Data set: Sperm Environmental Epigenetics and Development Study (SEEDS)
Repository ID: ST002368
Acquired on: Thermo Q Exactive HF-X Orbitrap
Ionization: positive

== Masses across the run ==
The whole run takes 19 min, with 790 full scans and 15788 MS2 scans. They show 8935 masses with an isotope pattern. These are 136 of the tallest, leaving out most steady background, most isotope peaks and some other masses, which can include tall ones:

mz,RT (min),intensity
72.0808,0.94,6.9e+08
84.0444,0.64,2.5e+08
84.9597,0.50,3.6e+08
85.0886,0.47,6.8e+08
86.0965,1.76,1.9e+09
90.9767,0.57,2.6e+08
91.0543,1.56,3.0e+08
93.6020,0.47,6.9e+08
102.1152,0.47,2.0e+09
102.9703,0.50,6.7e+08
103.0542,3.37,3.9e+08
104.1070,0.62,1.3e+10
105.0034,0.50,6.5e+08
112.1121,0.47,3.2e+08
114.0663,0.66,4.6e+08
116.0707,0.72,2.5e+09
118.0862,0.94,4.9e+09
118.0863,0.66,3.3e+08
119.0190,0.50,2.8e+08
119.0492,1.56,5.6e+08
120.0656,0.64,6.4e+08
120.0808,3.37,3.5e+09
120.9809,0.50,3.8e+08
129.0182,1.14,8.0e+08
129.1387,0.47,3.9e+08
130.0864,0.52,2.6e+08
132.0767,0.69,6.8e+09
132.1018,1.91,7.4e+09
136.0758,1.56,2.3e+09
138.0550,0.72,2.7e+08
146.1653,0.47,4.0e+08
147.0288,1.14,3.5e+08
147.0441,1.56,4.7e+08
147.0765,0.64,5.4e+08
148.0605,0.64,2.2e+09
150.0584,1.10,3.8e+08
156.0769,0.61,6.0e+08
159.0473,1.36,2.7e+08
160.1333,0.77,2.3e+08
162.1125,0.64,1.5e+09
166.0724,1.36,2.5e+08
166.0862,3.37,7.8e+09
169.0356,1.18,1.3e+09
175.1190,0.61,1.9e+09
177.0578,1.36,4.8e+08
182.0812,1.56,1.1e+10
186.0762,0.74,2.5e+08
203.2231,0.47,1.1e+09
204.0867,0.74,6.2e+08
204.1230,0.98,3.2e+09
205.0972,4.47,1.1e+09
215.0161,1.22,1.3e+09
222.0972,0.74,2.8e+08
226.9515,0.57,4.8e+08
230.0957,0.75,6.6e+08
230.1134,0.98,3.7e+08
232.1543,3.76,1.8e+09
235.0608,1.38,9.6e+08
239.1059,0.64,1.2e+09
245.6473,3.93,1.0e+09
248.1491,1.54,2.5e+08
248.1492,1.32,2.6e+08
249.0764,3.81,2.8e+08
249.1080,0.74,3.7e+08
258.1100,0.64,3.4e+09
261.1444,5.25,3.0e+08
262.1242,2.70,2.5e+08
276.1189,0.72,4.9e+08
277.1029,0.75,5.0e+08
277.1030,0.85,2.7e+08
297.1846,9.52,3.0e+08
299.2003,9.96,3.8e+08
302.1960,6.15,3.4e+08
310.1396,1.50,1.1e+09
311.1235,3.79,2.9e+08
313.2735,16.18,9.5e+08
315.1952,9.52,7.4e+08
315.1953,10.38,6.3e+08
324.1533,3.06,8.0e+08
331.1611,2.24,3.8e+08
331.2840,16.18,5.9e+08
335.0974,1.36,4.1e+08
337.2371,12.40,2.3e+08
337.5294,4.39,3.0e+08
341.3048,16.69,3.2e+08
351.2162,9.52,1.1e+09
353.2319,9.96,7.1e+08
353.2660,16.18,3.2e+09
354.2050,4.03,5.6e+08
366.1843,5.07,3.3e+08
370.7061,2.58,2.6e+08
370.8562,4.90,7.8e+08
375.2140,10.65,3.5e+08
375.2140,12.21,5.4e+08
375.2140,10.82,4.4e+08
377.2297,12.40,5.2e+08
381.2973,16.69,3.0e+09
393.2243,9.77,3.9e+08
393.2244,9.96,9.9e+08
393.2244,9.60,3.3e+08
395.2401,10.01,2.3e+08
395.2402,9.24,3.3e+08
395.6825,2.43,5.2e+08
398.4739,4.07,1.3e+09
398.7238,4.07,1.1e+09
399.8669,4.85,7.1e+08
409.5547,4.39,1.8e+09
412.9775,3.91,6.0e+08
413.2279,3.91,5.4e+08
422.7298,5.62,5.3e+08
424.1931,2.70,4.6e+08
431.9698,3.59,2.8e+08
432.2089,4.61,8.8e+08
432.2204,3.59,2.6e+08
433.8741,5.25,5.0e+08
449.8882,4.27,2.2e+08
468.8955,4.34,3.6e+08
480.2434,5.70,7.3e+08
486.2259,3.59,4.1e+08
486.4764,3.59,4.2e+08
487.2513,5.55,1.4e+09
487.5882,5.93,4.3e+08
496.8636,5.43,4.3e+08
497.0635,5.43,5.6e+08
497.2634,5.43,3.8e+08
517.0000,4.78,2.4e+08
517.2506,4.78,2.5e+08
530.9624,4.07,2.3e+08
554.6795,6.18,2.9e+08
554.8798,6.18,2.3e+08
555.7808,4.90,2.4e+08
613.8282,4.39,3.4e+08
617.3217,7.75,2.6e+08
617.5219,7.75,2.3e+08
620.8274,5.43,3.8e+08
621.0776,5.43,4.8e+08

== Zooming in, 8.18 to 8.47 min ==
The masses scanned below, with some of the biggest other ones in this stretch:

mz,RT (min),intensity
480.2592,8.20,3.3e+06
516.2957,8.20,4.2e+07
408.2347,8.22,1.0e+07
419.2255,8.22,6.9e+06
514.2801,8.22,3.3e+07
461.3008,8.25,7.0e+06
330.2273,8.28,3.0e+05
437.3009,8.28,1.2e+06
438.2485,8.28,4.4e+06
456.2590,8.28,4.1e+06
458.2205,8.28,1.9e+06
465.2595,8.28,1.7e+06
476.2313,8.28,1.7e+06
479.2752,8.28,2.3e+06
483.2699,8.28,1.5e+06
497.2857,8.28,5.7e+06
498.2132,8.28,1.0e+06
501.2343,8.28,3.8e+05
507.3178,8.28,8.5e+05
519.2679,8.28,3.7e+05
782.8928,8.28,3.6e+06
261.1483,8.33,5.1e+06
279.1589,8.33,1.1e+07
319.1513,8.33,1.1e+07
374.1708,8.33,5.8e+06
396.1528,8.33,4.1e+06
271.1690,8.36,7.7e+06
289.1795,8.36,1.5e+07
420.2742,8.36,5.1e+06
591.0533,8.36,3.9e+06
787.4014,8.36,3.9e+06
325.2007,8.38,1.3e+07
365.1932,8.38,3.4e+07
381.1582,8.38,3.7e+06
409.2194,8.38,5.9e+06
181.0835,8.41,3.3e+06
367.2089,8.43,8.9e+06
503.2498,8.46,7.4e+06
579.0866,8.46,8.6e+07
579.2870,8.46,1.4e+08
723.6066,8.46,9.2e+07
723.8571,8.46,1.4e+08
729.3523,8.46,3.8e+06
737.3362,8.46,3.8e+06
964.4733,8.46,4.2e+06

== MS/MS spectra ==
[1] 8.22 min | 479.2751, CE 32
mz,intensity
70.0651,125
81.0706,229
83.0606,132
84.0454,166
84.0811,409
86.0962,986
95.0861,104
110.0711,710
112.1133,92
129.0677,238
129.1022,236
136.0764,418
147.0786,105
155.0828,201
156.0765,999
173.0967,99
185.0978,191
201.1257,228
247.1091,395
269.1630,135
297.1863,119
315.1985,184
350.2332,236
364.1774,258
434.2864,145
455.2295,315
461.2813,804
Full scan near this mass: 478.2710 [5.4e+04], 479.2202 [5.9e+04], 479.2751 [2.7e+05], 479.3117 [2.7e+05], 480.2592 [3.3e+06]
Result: Tentative composition C25H39N2O7+. This ion alone may not settle the call. The spectrum may be mixed.

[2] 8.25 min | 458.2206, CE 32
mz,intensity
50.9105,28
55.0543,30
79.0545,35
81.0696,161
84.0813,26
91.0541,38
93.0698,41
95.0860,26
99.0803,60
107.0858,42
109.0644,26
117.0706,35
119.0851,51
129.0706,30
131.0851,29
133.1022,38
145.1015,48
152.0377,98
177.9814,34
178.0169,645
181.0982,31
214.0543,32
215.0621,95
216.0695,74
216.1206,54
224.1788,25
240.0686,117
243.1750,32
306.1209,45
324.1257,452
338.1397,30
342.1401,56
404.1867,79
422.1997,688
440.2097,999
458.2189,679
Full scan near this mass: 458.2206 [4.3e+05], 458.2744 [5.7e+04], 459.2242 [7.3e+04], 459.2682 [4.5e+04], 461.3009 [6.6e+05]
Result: Tentative composition C22H36NO7S+. A better scan would help confirm this.
Annotated peaks: 458.2189 C22H36NO7S+ precursor; 440.2097 C22H34NO6S+; 422.1997 C22H32NO5S+; 324.1257 C16H22NO4S+; 240.0686 C11H14NO3S+; 216.0695 C9H14NO3S+; 178.0169 C5H8NO4S+; 152.0377 C4H10NO3S+; 145.1015 C11H13+; 119.0851 C9H11+; 107.0858 C8H11+; 99.0803 C6H11O+; 93.0698 C7H9+; 81.0696 C6H9+

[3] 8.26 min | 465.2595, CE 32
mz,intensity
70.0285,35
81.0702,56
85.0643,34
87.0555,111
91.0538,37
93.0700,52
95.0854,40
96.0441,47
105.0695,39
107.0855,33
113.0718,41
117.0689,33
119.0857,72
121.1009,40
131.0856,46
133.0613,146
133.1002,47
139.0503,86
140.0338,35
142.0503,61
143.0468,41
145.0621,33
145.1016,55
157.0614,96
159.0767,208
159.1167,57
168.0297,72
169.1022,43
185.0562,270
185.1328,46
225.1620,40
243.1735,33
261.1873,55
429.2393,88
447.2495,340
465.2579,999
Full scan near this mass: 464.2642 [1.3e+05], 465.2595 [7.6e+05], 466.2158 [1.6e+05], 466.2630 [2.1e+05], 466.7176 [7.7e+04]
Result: Tentative composition C24H37N2O7+.
Annotated peaks: 465.2579 C24H37N2O7+ precursor; 447.2495 C24H35N2O6+; 429.2393 C24H33N2O5+; 185.1328 C14H17+; 185.0562 C7H9N2O4+; 169.1022 C13H13+; 168.0297 C7H6NO4+; 159.1167 C12H15+; 159.0767 C6H11N2O3+; 157.0614 C6H9N2O3+; 145.1016 C11H13+; 142.0503 C6H8NO3+; 140.0338 C6H6NO3+; 139.0503 C6H7N2O2+; 133.0613 C4H9N2O3+; 131.0856 C10H11+; 121.1009 C9H13+; 119.0857 C9H11+; 113.0718 C5H9N2O+; 107.0855 C8H11+; 105.0695 C8H9+; 96.0441 C5H6NO+; 95.0854 C7H11+; 93.0700 C7H9+; 91.0538 C7H7+; 87.0555 C3H7N2O+; 85.0643 C5H9O+; 81.0702 C6H9+; 70.0285 C3H4NO+

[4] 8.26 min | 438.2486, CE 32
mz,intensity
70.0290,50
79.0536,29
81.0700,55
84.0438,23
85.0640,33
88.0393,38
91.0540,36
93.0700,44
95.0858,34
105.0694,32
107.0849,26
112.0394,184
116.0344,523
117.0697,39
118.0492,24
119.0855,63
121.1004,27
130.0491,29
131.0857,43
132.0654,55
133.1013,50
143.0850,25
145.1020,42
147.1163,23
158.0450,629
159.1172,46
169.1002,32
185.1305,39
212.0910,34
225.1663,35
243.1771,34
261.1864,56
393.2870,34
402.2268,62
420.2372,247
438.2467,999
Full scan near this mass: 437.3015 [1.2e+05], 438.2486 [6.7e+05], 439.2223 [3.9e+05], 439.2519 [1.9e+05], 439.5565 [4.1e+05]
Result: Tentative composition C23H36NO7+.
Annotated peaks: 438.2467 C23H36NO7+ precursor; 420.2372 C23H34NO6+; 402.2268 C23H32NO5+; 212.0910 C10H14NO4+; 159.1172 C12H15+; 158.0450 C6H8NO4+; 145.1020 C11H13+; 143.0850 C11H11+; 133.1013 C10H13+; 132.0654 C5H10NO3+; 131.0857 C10H11+; 130.0491 C5H8NO3+; 121.1004 C9H13+; 119.0855 C9H11+; 117.0697 C9H9+; 116.0344 C4H6NO3+; 112.0394 C5H6NO2+; 107.0849 C8H11+; 105.0694 C8H9+; 95.0858 C7H11+; 93.0700 C7H9+; 91.0540 C7H7+; 88.0393 C3H6NO2+; 85.0640 C5H9O+; 81.0700 C6H9+; 79.0536 C6H7+; 70.0290 C3H4NO+

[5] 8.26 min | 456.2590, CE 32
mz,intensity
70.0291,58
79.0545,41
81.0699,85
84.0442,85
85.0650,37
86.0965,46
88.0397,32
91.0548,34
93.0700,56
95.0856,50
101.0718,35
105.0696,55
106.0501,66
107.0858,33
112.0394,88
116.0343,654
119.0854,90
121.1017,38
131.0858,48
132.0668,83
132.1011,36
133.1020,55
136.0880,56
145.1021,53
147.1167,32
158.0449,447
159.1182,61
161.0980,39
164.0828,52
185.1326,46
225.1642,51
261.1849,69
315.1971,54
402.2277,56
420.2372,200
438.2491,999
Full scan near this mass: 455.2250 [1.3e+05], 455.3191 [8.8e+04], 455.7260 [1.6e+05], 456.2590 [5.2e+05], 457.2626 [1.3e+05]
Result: Composition C23H38NO8+; not identified further.
Annotated peaks: 438.2491 C23H36NO7+; 420.2372 C23H34NO6+; 402.2277 C23H32NO5+; 261.1849 C17H25O2+; 225.1642 C17H21+; 185.1326 C14H17+; 158.0449 C6H8NO4+; 145.1021 C11H13+; 133.1020 C10H13+; 131.0858 C10H11+; 119.0854 C9H11+; 116.0343 C4H6NO3+; 112.0394 C5H6NO2+; 106.0501 C3H8NO3+; 105.0696 C8H9+; 95.0856 C7H11+; 93.0700 C7H9+; 86.0965 C5H12N+; 84.0442 C4H6NO+; 81.0699 C6H9+; 79.0545 C6H7+; 70.0291 C3H4NO+

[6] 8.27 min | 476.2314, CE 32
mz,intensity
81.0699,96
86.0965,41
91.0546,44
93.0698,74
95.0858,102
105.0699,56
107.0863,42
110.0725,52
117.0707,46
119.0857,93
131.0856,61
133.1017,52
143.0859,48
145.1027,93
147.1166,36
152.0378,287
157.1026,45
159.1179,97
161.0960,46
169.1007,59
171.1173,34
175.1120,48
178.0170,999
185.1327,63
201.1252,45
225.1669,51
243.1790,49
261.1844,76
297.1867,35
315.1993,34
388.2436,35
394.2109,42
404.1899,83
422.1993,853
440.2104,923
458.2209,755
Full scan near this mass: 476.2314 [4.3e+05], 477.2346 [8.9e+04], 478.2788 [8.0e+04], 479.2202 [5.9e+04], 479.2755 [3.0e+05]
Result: Neutral losses: H2O to 458.2209, 2 H2O to 440.2104, 3 H2O to 422.1993. Fragments with one fitting formula: 133.1017 C10H13+, 131.0856 C10H11+, 119.0857 C9H11+, 105.0699 C8H9+, 95.0858 C7H11+, 93.0698 C7H9+, 81.0699 C6H9+.

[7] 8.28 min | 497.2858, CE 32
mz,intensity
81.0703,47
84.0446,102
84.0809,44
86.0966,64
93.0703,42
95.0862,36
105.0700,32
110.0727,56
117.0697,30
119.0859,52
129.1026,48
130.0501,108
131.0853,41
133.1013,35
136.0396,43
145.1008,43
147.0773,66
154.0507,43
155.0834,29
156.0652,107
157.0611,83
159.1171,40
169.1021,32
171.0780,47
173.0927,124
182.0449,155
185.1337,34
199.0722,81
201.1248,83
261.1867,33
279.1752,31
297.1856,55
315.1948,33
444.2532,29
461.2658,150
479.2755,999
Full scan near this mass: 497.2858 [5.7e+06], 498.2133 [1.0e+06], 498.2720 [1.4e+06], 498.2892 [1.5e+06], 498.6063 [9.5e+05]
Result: Composition C25H41N2O8+; not identified further. A better scan would help confirm this.
Annotated peaks: 479.2755 C25H39N2O7+; 461.2658 C25H37N2O6+; 199.0722 C8H11N2O4+; 182.0449 C8H8NO4+; 173.0927 C7H13N2O3+; 157.0611 C6H9N2O3+; 156.0652 C7H10NO3+; 154.0507 C7H8NO3+; 147.0773 C5H11N2O3+; 145.1008 C11H13+; 136.0396 C7H6NO2+; 131.0853 C10H11+; 130.0501 C5H8NO3+; 129.1026 C6H13N2O+; 119.0859 C9H11+; 93.0703 C7H9+; 86.0966 C5H12N+; 84.0809 C5H10N+; 84.0446 C4H6NO+; 81.0703 C6H9+

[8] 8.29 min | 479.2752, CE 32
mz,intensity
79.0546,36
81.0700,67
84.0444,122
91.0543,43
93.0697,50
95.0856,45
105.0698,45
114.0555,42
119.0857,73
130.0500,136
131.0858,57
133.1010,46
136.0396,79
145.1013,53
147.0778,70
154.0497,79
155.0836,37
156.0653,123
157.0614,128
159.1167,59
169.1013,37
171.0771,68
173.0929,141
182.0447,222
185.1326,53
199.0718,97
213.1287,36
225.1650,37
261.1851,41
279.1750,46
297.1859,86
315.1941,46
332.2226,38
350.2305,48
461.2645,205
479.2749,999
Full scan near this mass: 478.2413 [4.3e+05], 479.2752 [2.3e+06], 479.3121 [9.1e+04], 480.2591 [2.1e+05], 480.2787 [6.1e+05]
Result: Appears at about the same time as scan 7, and the two masses fit one molecule, C25H40N2O8, as [M+H]+ there and [M+H-H2O]+ here. So this ion is probably C25H39N2O7+.
Annotated peaks: 479.2749 C25H39N2O7+ precursor; 461.2645 C25H37N2O6+; 332.2226 C20H30NO3+; 297.1859 C20H25O2+; 261.1851 C17H25O2+; 199.0718 C8H11N2O4+; 185.1326 C14H17+; 182.0447 C8H8NO4+; 173.0929 C7H13N2O3+; 171.0771 C7H11N2O3+; 169.1013 C13H13+; 159.1167 C12H15+; 157.0614 C6H9N2O3+; 156.0653 C7H10NO3+; 154.0497 C7H8NO3+; 145.1013 C11H13+; 136.0396 C7H6NO2+; 133.1010 C10H13+; 131.0858 C10H11+; 130.0500 C5H8NO3+; 119.0857 C9H11+; 114.0555 C5H8NO2+; 105.0698 C8H9+; 95.0856 C7H11+; 93.0697 C7H9+; 91.0543 C7H7+; 84.0444 C4H6NO+; 81.0700 C6H9+; 79.0546 C6H7+

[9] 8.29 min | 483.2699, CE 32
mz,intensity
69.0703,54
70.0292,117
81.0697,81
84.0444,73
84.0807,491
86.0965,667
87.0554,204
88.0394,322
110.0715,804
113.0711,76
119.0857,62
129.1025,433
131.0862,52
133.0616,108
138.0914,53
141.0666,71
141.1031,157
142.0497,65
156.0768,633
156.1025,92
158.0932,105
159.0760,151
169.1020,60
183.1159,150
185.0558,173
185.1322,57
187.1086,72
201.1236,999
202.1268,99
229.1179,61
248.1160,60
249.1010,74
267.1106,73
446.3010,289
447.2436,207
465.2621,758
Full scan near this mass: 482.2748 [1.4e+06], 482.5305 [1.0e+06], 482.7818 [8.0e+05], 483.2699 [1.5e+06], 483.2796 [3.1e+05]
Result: Fragments with one fitting formula: 159.0760 C6H11N2O3+, 156.1025 C8H14NO2+, 156.0768 C6H10N3O2+, 142.0497 C6H8NO3+, 141.0666 C6H9N2O2+, 138.0914 C8H12NO+, 131.0862 C10H11+, 129.1025 C6H13N2O+, 119.0857 C9H11+, 113.0711 C5H9N2O+, 110.0715 C5H8N3+, 88.0394 C3H6NO2+, 87.0554 C3H7N2O+, 86.0965 C5H12N+, 84.0807 C5H10N+, 84.0444 C4H6NO+, 81.0697 C6H9+, 70.0292 C3H4NO+, 69.0703 C5H9+. The spectrum may be mixed.

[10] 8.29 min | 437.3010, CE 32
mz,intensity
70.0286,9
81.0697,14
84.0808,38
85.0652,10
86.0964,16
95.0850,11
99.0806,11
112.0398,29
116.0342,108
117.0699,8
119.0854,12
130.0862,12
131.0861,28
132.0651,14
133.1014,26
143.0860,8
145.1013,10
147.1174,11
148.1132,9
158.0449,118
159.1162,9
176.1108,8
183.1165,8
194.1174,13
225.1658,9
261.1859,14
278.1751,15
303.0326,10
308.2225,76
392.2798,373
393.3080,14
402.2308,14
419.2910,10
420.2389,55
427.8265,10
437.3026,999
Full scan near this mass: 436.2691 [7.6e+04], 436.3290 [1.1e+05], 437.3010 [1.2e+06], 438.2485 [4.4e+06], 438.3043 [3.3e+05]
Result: Tentative composition C24H41N2O5+. A better scan would help confirm this.
Annotated peaks: 437.3026 C24H41N2O5+ precursor; 392.2798 C23H38NO4+; 308.2225 C18H30NO3+; 278.1751 C16H24NO3+; 158.0449 C6H8NO4+; 133.1014 C10H13+; 131.0861 C10H11+; 116.0342 C4H6NO3+; 112.0398 C5H6NO2+; 86.0964 C5H12N+; 84.0808 C5H10N+

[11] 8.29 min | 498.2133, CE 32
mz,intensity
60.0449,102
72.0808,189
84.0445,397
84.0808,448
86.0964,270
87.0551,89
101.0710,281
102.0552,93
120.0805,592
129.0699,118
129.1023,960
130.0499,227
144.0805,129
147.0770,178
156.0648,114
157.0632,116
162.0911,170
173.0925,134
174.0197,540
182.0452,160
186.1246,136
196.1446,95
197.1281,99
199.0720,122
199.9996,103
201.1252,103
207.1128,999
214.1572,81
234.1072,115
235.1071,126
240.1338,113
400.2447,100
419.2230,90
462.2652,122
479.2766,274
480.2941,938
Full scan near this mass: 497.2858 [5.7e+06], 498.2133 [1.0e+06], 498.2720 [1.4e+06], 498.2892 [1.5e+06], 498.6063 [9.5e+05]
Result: Fragments with one fitting formula: 173.0925 C7H13N2O3+, 147.0770 C5H11N2O3+, 144.0805 C10H10N+, 130.0499 C5H8NO3+, 129.1023 C6H13N2O+, 129.0699 C10H9+, 120.0805 C8H10N+, 102.0552 C4H8NO2+, 101.0710 C4H9N2O+, 87.0551 C3H7N2O+, 86.0964 C5H12N+, 84.0808 C5H10N+, 84.0445 C4H6NO+, 72.0808 C4H10N+, 60.0449 C2H6NO+. The spectrum may be mixed.

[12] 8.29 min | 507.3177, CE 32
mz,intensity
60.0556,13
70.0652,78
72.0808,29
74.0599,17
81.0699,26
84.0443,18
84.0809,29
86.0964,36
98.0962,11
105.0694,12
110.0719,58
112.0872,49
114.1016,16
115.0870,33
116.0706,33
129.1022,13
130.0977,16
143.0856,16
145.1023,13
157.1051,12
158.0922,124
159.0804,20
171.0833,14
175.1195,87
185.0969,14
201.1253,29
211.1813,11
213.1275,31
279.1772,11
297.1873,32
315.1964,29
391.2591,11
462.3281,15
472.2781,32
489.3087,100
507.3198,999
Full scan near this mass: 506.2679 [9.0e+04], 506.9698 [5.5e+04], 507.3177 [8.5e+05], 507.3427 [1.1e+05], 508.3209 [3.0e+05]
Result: Likely formula C26H42N4O6 ([M+H]+, ion C26H43N4O6+).
Annotated peaks: 507.3198 C26H43N4O6+ precursor; 489.3087 C26H41N4O5+; 391.2591 C22H35N2O4+; 315.1964 C20H27O3+; 213.1275 C15H17O+; 211.1813 C12H23N2O+; 201.1253 C12H15N3+•; 185.0969 C13H13O+; 175.1195 C6H15N4O2+; 159.0804 C11H11O+; 158.0922 C6H12N3O2+; 143.0856 C11H11+; 130.0977 C5H12N3O+; 129.1022 C6H13N2O+; 116.0706 C5H10NO2+; 115.0870 C5H11N2O+; 112.0872 C5H10N3+; 110.0719 C5H8N3+; 105.0694 C8H9+; 98.0962 C6H12N+; 86.0964 C5H12N+; 84.0809 C5H10N+; 84.0443 C4H6NO+; 81.0699 C6H9+; 74.0599 C3H8NO+; 72.0808 C4H10N+; 70.0652 C4H8N+

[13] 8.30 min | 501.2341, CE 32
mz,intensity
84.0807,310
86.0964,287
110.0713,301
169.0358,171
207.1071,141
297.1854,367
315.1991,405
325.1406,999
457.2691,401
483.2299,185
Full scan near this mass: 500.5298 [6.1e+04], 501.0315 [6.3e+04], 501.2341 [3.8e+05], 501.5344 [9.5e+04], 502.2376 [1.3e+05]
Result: Fragments with one fitting formula: 110.0713 C5H8N3+, 86.0964 C5H12N+, 84.0807 C5H10N+.

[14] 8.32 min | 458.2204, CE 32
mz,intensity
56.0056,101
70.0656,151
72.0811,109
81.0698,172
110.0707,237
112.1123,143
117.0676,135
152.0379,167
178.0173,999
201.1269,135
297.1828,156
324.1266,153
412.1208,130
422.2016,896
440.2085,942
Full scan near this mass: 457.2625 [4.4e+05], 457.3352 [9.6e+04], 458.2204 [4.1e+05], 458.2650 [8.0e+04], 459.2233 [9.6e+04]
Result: Fragments with one fitting formula: 112.1123 C7H14N+, 81.0698 C6H9+, 72.0811 C4H10N+, 70.0656 C4H8N+.

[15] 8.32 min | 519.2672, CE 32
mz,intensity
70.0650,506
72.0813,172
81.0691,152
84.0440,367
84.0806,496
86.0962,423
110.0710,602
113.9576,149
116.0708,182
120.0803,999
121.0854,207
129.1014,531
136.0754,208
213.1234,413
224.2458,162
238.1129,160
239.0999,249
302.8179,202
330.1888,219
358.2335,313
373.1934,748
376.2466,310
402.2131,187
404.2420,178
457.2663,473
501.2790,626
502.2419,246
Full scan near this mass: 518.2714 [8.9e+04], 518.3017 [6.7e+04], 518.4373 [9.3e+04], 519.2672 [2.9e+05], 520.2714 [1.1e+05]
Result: Comes out with scan 7, and the two masses fit one molecule, C25H40N2O8, as [M+H]+ there and [M+Na]+ here. That would make the ion C25H40N2NaO8+.
Annotated peaks: 502.2419 C25H37NNaO8+; 457.2663 C24H38N2NaO5+; 402.2131 C19H32NO8+; 376.2466 C20H35NNaO4+; 330.1888 C14H29NNaO6+; 239.0999 C9H16N2NaO4+; 213.1234 C10H17N2O3+; 136.0754 C8H10NO+; 129.1014 C6H13N2O+; 120.0803 C8H10N+; 116.0708 C5H10NO2+; 86.0962 C5H12N+; 84.0806 C5H10N+; 84.0440 C4H6NO+; 81.0691 C6H9+; 72.0813 C4H10N+; 70.0650 C4H8N+

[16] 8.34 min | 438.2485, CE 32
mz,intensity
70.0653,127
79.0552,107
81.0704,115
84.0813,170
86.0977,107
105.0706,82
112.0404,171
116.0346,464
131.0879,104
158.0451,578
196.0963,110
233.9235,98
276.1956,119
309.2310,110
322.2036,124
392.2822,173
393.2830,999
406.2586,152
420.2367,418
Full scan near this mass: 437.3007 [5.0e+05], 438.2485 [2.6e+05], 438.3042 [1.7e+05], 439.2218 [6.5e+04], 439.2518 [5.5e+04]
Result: Tentative composition C23H36NO7+. A better scan would help confirm this.

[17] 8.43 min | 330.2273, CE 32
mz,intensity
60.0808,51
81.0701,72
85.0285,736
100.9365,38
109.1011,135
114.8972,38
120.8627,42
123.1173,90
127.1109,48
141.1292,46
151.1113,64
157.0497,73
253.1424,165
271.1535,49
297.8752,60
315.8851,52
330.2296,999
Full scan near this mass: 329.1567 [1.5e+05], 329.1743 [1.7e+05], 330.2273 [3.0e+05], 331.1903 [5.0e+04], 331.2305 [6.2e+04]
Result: Lipid: CAR 10:1;O (C17H31NO5, [M+H]+).
Annotated peaks: 330.2296 C17H32NO5+ precursor; 271.1535 C14H23O5+; 157.0497 C7H9O4+; 151.1113 C10H15O+; 127.1109 C8H15O+; 123.1173 C9H15+; 109.1011 C8H13+; 85.0285 C4H5O2+; 81.0701 C6H9+; 60.0808 C3H10N+

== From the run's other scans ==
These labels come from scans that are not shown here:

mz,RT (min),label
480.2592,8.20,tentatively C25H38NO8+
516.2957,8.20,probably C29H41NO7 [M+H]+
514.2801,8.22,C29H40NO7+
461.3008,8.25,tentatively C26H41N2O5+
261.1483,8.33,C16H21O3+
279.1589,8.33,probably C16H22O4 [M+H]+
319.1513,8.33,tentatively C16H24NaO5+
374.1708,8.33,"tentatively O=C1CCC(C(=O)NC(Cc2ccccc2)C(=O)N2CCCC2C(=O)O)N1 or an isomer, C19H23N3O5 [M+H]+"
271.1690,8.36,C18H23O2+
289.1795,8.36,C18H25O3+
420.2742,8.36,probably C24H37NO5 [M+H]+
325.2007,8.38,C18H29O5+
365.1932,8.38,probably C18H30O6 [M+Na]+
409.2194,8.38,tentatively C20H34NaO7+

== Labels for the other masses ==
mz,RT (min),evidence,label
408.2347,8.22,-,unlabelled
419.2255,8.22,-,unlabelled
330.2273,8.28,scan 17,"CAR 10:1;O, C17H31NO5 [M+H]+"
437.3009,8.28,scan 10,tentatively C24H41N2O5+
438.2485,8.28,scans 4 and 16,tentatively C23H36NO7+
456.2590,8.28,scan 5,C23H38NO8+
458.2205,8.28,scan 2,tentatively C22H36NO7S+
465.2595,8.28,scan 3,tentatively C24H37N2O7+
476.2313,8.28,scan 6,unlabelled
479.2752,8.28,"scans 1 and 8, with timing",probably [M+H-H2O]+ of the molecule that gives 497.2857 (C25H40N2O8)
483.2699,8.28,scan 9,unlabelled
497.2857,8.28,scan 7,"probably C25H41N2O8+, which with 519.2679 and 479.2752 fits [M+H]+ of C25H40N2O8"
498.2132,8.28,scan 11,unlabelled
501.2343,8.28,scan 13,unlabelled
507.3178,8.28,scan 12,probably C26H42N4O6 [M+H]+
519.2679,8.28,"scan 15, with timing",probably [M+Na]+ of the molecule that gives 497.2857 (C25H40N2O8)
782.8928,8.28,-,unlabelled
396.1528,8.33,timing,probably [M+Na]+ of the molecule that gives 374.1708 (C19H23N3O5)
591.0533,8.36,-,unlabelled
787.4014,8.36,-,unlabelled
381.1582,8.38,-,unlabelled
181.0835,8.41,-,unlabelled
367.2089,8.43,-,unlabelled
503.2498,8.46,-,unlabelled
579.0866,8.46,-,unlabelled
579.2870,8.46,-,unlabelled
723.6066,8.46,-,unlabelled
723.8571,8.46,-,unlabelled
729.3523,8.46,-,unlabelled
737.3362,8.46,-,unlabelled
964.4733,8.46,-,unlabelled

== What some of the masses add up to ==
- At 8.28 min, 3 masses probably come from one molecule, C25H40N2O8: 497.2857 [M+H]+, 519.2679 [M+Na]+ and 479.2752 [M+H-H2O]+.
- At 8.33 min, 2 masses probably come from one molecule, tentatively O=C1CCC(C(=O)NC(Cc2ccccc2)C(=O)N2CCCC2C(=O)O)N1 or an isomer (C19H23N3O5): 374.1708 [M+H]+ and 396.1528 [M+Na]+.